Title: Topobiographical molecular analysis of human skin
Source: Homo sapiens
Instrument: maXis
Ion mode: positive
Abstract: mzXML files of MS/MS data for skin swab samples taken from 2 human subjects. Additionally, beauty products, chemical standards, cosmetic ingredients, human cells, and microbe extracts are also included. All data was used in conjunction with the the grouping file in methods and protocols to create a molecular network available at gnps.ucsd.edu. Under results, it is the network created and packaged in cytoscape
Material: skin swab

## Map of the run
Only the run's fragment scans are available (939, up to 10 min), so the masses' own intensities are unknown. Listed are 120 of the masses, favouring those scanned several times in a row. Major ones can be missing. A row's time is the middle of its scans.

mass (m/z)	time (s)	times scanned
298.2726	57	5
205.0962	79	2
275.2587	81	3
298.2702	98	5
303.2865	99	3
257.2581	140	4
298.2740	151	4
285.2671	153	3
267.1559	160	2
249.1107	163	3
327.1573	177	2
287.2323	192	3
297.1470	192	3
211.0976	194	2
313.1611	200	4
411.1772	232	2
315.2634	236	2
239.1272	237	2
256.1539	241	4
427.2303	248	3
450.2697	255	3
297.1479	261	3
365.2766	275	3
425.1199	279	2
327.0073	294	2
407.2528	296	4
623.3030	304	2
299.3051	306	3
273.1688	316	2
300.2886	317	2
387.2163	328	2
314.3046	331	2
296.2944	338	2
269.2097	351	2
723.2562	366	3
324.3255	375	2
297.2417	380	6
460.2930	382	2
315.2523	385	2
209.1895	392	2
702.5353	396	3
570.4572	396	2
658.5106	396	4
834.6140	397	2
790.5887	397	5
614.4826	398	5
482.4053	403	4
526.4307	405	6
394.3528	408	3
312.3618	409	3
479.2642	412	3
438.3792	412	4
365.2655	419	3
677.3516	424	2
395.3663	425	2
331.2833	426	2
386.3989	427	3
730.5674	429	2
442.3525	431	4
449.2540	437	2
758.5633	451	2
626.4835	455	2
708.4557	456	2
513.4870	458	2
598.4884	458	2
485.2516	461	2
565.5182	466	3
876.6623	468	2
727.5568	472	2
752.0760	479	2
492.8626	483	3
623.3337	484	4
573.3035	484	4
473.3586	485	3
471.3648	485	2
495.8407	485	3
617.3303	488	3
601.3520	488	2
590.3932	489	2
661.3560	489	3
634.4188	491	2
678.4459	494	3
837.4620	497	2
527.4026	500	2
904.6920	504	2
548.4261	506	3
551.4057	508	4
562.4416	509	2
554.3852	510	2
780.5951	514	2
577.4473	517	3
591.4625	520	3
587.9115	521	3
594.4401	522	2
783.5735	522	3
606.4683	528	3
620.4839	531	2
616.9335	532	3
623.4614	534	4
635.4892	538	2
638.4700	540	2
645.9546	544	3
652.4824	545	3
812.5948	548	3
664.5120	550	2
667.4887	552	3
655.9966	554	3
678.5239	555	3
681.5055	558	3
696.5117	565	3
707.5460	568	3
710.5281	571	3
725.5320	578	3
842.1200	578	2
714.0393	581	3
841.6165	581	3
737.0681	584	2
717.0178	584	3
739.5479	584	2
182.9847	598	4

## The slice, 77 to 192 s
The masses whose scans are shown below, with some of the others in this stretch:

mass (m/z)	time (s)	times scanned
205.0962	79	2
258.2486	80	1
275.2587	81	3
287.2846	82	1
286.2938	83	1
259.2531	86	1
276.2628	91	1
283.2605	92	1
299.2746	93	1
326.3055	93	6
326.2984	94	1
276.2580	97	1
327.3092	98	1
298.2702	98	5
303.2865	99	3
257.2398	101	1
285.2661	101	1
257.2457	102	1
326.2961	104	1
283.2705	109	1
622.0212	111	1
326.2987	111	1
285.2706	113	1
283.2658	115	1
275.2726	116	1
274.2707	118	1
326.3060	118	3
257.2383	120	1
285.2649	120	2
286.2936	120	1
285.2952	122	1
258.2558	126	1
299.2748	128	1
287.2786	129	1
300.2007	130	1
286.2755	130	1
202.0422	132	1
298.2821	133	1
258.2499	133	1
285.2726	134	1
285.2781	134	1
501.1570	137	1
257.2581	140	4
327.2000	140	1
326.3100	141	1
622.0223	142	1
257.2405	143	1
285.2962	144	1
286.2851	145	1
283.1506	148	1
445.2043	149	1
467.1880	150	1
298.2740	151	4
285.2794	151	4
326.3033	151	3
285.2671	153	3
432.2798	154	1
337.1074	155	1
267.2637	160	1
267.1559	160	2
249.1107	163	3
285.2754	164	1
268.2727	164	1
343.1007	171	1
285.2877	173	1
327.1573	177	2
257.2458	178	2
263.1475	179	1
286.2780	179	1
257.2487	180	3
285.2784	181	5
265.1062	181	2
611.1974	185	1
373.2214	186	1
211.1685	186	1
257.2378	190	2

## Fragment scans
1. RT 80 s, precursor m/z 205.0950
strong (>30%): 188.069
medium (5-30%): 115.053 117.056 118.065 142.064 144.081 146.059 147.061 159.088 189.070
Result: [M+H]+ of C11H12N2O2, probably Tryptophan, NC(Cc1c[nH]c2ccccc12)C(=O)O. Estimated probability 0.80.
Structure candidates for C11H12N2O2 [M+H]+, most likely first: Tryptophan, NC(Cc1c[nH]c2ccccc12)C(=O)O: 80%; not listed: 20%
Fragment ions: 188.069 = C11H10NO2+ (NH3 lost); 146.059 = C9H8NO+ (C2H5NO lost); 144.081 = C10H10N+ (CH3NO2 lost); 142.064 = C10H8N+ (CH5NO2 lost); 118.065 = C8H8N+ from *c1c[nH]c2ccccc12; 115.053 = C9H7+ (C2H6N2O2 lost)

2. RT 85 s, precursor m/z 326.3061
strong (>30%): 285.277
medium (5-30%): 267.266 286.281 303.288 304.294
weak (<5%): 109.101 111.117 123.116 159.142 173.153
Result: Best ion formula, uncertain: C20H40NO2+. Estimated probability 0.69.
Fragment ions: 285.277 = C18H37O2+ (C2H3N lost); 267.266 = C18H35O+ (C2H5NO lost)

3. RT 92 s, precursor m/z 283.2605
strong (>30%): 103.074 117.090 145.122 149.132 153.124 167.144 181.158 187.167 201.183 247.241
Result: Best ion formula, uncertain: C18H35O2+. Estimated probability 0.59.
Fragment ions: 247.241 = C18H31+ (2 H2O lost); 201.183 = C12H25O2+ (C6H10 lost); 187.167 = C11H23O2+ (C7H12 lost); 181.158 = C12H21O+; 167.144 = C11H19O+; 149.132 = C11H17+; 145.122 = C8H17O2+; 117.090 = C6H13O2+; 103.074 = C5H11O2+

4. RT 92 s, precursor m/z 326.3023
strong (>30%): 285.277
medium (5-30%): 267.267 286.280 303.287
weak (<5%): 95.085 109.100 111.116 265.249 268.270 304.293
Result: The ion is C20H40NO2+. A better scan would help confirm this. Estimated probability 0.93.
Fragment ions: 285.277 = C18H37O2+ (C2H3N lost); 267.267 = C18H35O+ (C2H5NO lost); 111.116 = C8H15+

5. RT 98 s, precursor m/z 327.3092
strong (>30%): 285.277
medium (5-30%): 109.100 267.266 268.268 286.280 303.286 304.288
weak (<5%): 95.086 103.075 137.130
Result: Best ion formula, uncertain: C20H40NO2+. The selected precursor is its M+1 isotope peak. Estimated probability 0.70.

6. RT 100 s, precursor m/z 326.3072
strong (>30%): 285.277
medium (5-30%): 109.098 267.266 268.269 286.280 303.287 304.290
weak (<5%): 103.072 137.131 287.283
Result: Best ion formula, uncertain: C20H40NO2+. Estimated probability 0.69.
Fragment ions: 285.277 = C18H37O2+ (C2H3N lost); 267.266 = C18H35O+ (C2H5NO lost); 137.131 = C10H17+

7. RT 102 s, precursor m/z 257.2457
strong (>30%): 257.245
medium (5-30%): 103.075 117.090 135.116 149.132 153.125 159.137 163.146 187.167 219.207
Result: Best ion formula, uncertain: C16H33O2+. Estimated probability 0.80.
Structure candidates for C16H32O2 [M+H]+, most likely first: Methyl pentadecanoate, CCCCCCCCCCCCCCC(=O)OC: 13%; not listed: 87%
Fragment ions: 257.245 = C16H33O2+ (precursor); 187.167 = C11H23O2+ (C5H10 lost); 159.137 = C9H19O2+ (C7H14 lost); 135.116 = C10H15+; 117.090 = C6H13O2+; 103.075 = C5H11O2+

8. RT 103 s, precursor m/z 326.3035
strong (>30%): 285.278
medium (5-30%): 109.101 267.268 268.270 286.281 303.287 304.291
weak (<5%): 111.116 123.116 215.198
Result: Best ion formula, uncertain: C20H40NO2+. A better scan would help confirm this. Estimated probability 0.71.
Fragment ions: 285.278 = C18H37O2+ (C2H3N lost); 267.268 = C18H35O+ (C2H5NO lost); 123.116 = C9H15+; 111.116 = C8H15+; 109.101 = C8H13+

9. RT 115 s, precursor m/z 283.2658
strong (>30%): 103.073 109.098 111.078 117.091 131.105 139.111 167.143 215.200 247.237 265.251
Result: Best ion formula, uncertain: C18H35O2+. A better scan would help confirm this. Estimated probability 0.74.
Fragment ions: 265.251 = C18H33O+ (H2O lost); 215.200 = C13H27O2+ (C5H8 lost); 167.143 = C11H19O+; 139.111 = C9H15O+; 131.105 = C7H15O2+; 117.091 = C6H13O2+; 103.073 = C5H11O2+

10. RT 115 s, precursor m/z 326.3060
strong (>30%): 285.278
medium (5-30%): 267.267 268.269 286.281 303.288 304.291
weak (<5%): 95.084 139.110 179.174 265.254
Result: Best ion formula, uncertain: C20H40NO2+. Estimated probability 0.69.
Fragment ions: 285.278 = C18H37O2+ (C2H3N lost); 267.267 = C18H35O+ (C2H5NO lost); 95.084 = C7H11+

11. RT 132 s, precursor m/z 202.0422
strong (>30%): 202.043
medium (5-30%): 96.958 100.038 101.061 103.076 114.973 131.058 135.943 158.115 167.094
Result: Best ion formula, uncertain: C10H8N3S+. A better scan would help confirm this.

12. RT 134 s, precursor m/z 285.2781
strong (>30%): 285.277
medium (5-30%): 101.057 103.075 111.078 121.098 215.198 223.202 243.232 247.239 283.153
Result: Best ion formula, uncertain: C18H37O2+.

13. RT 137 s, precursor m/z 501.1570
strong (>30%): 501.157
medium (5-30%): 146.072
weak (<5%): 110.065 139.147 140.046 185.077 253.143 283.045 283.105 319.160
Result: Tentatively Kelampayoside A, COc1cc(OC2OC(COC3OCC(O)(CO)C3O)C(O)C(O)C2O)cc(OC)c1OC or a related isomer (C20H30O13, [M+Na]+). Another ion of the same compound would help confirm this. Estimated probability 0.50.
Fragment ions: 501.157 = C20H30NaO13+ (precursor); 283.045 = C12H11O8+; 253.143 = C14H21O4+; 185.077 = C7H14NaO4+; 139.147 = C10H19+

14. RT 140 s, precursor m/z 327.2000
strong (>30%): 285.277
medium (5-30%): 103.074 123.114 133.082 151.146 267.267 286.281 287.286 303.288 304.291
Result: Best ion formula, uncertain: C14H31O8+. A better scan would help confirm this. Much of the strong signal is not assigned to this ion.

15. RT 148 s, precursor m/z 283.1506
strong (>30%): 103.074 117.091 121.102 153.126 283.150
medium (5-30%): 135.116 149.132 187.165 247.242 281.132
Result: Best ion formula, uncertain: C15H23O5+. A better scan would help confirm this. Estimated probability 0.73.
Fragment ions: 283.150 = C15H23O5+ (precursor); 153.126 = C10H17O+; 149.132 = C11H17+; 135.116 = C10H15+; 121.102 = C9H13+; 117.091 = C6H13O2+; 103.074 = C5H11O2+

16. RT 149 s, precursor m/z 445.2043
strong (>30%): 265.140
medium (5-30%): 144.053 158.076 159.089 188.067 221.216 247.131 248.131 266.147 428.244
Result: Ion C21H33O10+, likely [M+H]+ of C21H32O10; structure open. A better scan would help confirm this. Estimated probability 0.73.
Structure candidates for C21H32O10 [M+H]+, most likely first: dihydrophaseic acid 4-O-glucoside, CC(C=CC1(O)C2(C)COC1(C)CC(OC1OC(CO)C(O)C(O)C1O)C2)=CC(=O)O: 31%; not listed: 69%
Fragment ions: 265.140 = C15H21O4+; 247.131 = C15H19O3+

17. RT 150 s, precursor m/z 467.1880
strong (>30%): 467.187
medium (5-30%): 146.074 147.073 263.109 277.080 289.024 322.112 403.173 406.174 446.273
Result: Appears at about the same time as scan 16, and together they fit one molecule, C21H32O10, as [M+H]+ there and [M+Na]+ here. The ion is then C21H32NaO10+.

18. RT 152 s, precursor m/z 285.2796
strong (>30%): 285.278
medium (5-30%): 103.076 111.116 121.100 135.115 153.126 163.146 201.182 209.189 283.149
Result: Best ion formula, uncertain: C18H37O2+. A better scan would help confirm this. Estimated probability 0.75.
Fragment ions: 285.278 = C18H37O2+ (precursor); 201.182 = C12H25O2+ (C6H12 lost); 153.126 = C10H17O+; 135.115 = C10H15+; 121.100 = C9H13+; 111.116 = C8H15+; 103.076 = C5H11O2+

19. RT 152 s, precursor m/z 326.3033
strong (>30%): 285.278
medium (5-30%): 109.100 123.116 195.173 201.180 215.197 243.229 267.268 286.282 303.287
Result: The ion is C20H40NO2+. A better scan would help confirm this. Estimated probability 0.93.
Fragment ions: 285.278 = C18H37O2+ (C2H3N lost); 267.268 = C18H35O+ (C2H5NO lost); 243.229 = C15H31O2+ (C5H9N lost); 215.197 = C13H27O2+; 195.173 = C13H23O+; 123.116 = C9H15+; 109.100 = C8H13+

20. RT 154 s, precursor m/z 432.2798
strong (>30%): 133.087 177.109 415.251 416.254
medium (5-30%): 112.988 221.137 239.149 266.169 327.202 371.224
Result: The ion is C18H42NO10+. Estimated probability 0.94. Class: Organooxygen compounds. A better scan would help confirm this.
Fragment ions: 415.251 = C18H39O10+ (NH3 lost); 371.224 = C16H35O9+ (C2H7NO lost); 239.149 = C10H23O6+; 221.137 = C10H21O5+; 177.109 = C8H17O4+; 112.988 = C4HO4+

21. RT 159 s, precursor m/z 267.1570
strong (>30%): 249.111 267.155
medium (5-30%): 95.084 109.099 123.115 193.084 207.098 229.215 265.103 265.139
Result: Best ion formula, uncertain: C15H23O4+. A better scan would help confirm this.

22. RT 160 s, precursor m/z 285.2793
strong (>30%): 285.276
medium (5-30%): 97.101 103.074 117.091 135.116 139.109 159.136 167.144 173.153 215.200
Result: Best ion formula, uncertain: C18H37O2+.

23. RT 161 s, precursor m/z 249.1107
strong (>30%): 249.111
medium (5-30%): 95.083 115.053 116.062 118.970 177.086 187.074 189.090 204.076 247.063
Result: Best ion formula, uncertain: C14H17O4+. A better scan would help confirm this.

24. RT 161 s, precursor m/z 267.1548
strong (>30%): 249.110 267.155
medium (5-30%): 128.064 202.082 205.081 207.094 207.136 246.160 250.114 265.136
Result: The ion is C13H24NaO4+. A better scan would help confirm this.

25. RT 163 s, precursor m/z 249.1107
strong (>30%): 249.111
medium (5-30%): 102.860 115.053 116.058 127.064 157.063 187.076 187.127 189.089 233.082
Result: Best ion formula, uncertain: C14H17O4+. A better scan would help confirm this.

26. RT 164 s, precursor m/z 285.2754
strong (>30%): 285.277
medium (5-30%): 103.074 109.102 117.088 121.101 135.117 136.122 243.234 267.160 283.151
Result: Best ion formula, uncertain: C18H37O2+. A better scan would help confirm this.

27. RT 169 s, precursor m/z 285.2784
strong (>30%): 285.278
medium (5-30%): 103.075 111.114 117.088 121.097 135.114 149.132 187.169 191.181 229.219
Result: The ion is C18H37O2+.

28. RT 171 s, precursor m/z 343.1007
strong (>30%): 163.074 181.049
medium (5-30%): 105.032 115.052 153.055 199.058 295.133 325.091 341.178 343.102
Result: Ion C15H19O9+, likely [M+H-H2O]+ of C15H20O10; structure open. A better scan would help confirm this. Estimated probability 0.74.
Structure candidates for C15H20O10 [M+H-H2O]+, most likely first: COc1cc(C(=O)OCC2OC(O)C(O)C(O)C2O)cc(OC)c1O: 24%; Benzoic acid + 1O, 2MeO, O-Hex, COc1cc(C(=O)OC2OC(CO)C(O)C(O)C2O)cc(OC)c1O: 7%; COc1cc(C(=O)OC2C(O)OC(CO)C(O)C2O)cc(OC)c1O: 4%; COc1cc(C(=O)OC2C(O)C(O)OC(CO)C2O)cc(OC)c1O (in silico): 3%; not listed: 62%
Fragment ions: 343.102 = C15H19O9+ (precursor); 325.091 = C15H17O8+ (H2O lost); 199.058 = C9H11O5+; 181.049 = C9H9O4+; 163.074 = C10H11O2+; 153.055 = C8H9O3+; 115.052 = C9H7+; 105.032 = C7H5O+

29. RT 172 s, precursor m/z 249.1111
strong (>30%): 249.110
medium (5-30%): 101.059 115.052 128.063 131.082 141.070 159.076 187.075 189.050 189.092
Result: Best ion formula, uncertain: C14H17O4+. A better scan would help confirm this.

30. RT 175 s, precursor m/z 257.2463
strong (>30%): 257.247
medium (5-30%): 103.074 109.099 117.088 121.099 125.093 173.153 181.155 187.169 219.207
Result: Ion C16H33O2+, likely [M+H]+ of C16H32O2; structure open.

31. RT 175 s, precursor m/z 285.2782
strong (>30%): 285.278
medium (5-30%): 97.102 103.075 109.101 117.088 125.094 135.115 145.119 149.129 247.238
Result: Best ion formula, uncertain: C18H37O2+.

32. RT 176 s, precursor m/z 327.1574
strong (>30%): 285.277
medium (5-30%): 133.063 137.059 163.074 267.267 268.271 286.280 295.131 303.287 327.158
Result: The ion is C20H23O4+. A better scan would help confirm this. Much of the strong signal is not assigned to this ion.

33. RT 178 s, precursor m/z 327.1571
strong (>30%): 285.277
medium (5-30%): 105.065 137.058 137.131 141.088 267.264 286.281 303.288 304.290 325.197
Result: Best ion formula, uncertain: C20H23O4+. A better scan would help confirm this. Much of the strong signal is not assigned to this ion.

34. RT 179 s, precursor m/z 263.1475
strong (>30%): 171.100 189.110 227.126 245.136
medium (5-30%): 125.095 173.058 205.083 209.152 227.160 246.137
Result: A weak lead: MG 9:1;O2, C12H22O6, [M+H]+. Estimated probability 0.63.
Fragment ions: 245.136 = C12H21O5+ (H2O lost); 227.126 = C12H19O4+ (2 H2O lost); 189.110 = C9H17O4+ (C3H6O2 lost); 171.100 = C9H15O3+ (C3H8O3 lost); 125.095 = C8H13O+

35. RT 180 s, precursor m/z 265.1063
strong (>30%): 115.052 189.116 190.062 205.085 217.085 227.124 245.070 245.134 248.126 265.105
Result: Best ion formula, uncertain: C14H17O5+. A better scan would help confirm this. Much of the strong signal is not assigned to this ion.

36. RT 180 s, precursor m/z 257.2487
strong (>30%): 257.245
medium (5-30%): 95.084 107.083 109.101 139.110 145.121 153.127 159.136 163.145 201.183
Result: Best ion formula, uncertain: C16H33O2+.

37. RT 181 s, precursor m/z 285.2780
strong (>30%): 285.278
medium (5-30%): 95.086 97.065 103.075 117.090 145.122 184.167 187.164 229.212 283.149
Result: Best ion formula, uncertain: C18H37O2+. Estimated probability 0.81.
Fragment ions: 285.278 = C18H37O2+ (precursor); 145.122 = C8H17O2+; 117.090 = C6H13O2+; 103.075 = C5H11O2+; 97.065 = C6H9O+; 95.086 = C7H11+

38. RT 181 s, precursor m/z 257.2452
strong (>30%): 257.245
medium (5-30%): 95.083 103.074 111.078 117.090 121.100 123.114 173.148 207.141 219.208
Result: Best ion formula, uncertain: C16H33O2+.

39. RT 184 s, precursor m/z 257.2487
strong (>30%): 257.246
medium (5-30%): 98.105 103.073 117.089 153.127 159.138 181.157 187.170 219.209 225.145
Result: Best ion formula, uncertain: C16H33O2+.

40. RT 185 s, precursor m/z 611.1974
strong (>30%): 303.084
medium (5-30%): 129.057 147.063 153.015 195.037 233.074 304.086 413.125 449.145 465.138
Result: [M+H]+ of C28H34O15; probably Hesperidin, COc1ccc(C2CC(=O)c3c(O)cc(OC4OC(COC5OC(C)C(O)C(O)C5O)C(O)C(O)C4O)cc3O2)cc1O or a near isomer. Estimated probability 0.87.
Structure candidates for C28H34O15 [M+H]+, most likely first: Hesperidin, COc1ccc(C2CC(=O)c3c(O)cc(OC4OC(COC5OC(C)C(O)C(O)C5O)C(O)C(O)C4O)cc3O2)cc1O: 9%; COc1ccc(C2CC(=O)c3c(O)cc(OC4OC(C)C(O)C(O)C4OC4OC(CO)C(O)C(O)C4O)cc3O2)cc1O: 5%; COc1ccc(C=CC(=O)c2c(O)cc(OC3OC(CO)C(O)C(O)C3OC3OC(C)C(O)C(O)C3O)cc2O)cc1O: 5%; Neohesperidin, COc1ccc(C2CC(=O)c3c(O)cc(OC4OC(CO)C(O)C(O)C4OC4OC(C)C(O)C(O)C4O)cc3O2)cc1O: 4%; COc1cc(O)cc(C2CC(=O)c3c(O)cc(OC4OC(CO)C(O)C(O)C4OC4OC(C)C(O)C(O)C4O)cc3O2)c1: 4%; not listed: 73%
Fragment ions: 465.138 = C22H25O11+; 303.084 = C16H15O6+; 147.063 = C6H11O4+

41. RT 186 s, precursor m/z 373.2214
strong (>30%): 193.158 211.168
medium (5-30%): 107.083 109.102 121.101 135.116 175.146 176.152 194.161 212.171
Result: Ion C19H33O7+, likely [M+H]+ of C19H32O7; structure open. Estimated probability 0.77.
Fragment ions: 211.168 = C13H23O2+; 193.158 = C13H21O+; 175.146 = C13H19+; 135.116 = C10H15+; 121.101 = C9H13+; 109.102 = C8H13+; 107.083 = C8H11+

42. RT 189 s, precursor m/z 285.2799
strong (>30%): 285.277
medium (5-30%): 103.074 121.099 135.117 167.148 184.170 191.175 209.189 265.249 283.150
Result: Best ion formula, uncertain: C18H37O2+. A better scan would help confirm this.

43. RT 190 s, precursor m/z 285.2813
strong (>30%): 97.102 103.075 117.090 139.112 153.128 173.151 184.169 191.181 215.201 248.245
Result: Best ion formula, uncertain: C18H37O2+.

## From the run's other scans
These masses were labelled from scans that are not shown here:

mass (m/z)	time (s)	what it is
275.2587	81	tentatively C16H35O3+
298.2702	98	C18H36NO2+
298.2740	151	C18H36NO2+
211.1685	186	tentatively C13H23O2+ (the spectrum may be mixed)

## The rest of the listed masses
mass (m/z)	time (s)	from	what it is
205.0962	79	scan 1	likely Tryptophan, C11H12N2O2 [M+H]+
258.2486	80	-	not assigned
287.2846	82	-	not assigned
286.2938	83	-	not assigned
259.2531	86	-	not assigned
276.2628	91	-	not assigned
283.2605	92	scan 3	tentatively C18H35O2+
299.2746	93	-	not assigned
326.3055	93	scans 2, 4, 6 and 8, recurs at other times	tentatively C20H40NO2+ (perhaps background, or a peak's tail)
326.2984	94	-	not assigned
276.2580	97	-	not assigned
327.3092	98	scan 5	perhaps an isotope peak of C20H40NO2+
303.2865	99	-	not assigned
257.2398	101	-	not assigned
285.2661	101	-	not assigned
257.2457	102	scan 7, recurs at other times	tentatively C16H33O2+ (perhaps background, or a peak's tail)
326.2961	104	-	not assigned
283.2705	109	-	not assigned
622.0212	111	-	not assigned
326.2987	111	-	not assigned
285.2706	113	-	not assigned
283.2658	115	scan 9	tentatively C18H35O2+
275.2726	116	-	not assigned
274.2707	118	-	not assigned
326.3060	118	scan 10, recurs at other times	tentatively C20H40NO2+ (perhaps background, or a peak's tail)
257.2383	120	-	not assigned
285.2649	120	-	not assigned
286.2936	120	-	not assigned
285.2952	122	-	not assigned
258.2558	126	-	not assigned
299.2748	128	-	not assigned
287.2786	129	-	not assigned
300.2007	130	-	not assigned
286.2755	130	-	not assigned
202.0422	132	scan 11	tentatively C10H8N3S+
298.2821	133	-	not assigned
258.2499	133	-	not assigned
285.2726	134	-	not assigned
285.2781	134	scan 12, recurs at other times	tentatively C18H37O2+ (perhaps background, or a peak's tail)
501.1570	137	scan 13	tentatively Kelampayoside A or an isomer, C20H30O13 [M+Na]+
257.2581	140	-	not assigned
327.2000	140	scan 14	tentatively C14H31O8+ (the spectrum may be mixed)
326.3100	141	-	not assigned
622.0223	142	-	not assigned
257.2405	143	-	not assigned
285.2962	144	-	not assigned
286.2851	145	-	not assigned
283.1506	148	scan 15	tentatively C15H23O5+
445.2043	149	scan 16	probably C21H32O10 [M+H]+
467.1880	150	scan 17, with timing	probably [M+Na]+ of the molecule that gives 445.2043 (C21H32O10)
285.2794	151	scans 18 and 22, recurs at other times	tentatively C18H37O2+ (perhaps background, or a peak's tail)
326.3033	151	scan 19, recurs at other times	probably C20H40NO2+ (perhaps background, or a peak's tail)
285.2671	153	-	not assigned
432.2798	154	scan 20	probably C18H42NO10+
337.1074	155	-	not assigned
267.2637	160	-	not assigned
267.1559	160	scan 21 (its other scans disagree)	tentatively C15H23O4+
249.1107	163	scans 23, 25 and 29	tentatively C14H17O4+
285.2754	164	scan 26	tentatively C18H37O2+
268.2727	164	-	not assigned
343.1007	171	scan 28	probably C15H20O10 [M+H-H2O]+
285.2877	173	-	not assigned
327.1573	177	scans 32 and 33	probably C20H23O4+ (the spectrum may be mixed)
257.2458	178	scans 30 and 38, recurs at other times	probably C16H32O2 [M+H]+ (perhaps background, or a peak's tail)
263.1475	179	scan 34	tentatively MG 9:1;O2, C12H22O6 [M+H]+
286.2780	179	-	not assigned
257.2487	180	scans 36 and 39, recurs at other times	tentatively C16H33O2+ (perhaps background, or a peak's tail)
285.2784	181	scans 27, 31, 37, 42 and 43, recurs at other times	probably C18H37O2+ (perhaps background, or a peak's tail)
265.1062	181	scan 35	tentatively C14H17O5+ (the spectrum may be mixed)
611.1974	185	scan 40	likely Hesperidin or an isomer, C28H34O15 [M+H]+
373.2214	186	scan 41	probably C19H32O7 [M+H]+
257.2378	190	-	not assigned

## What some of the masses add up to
- At 149 s, 2 masses probably come from one molecule, C21H32O10: 445.2043 [M+H]+ and 467.1880 [M+Na]+.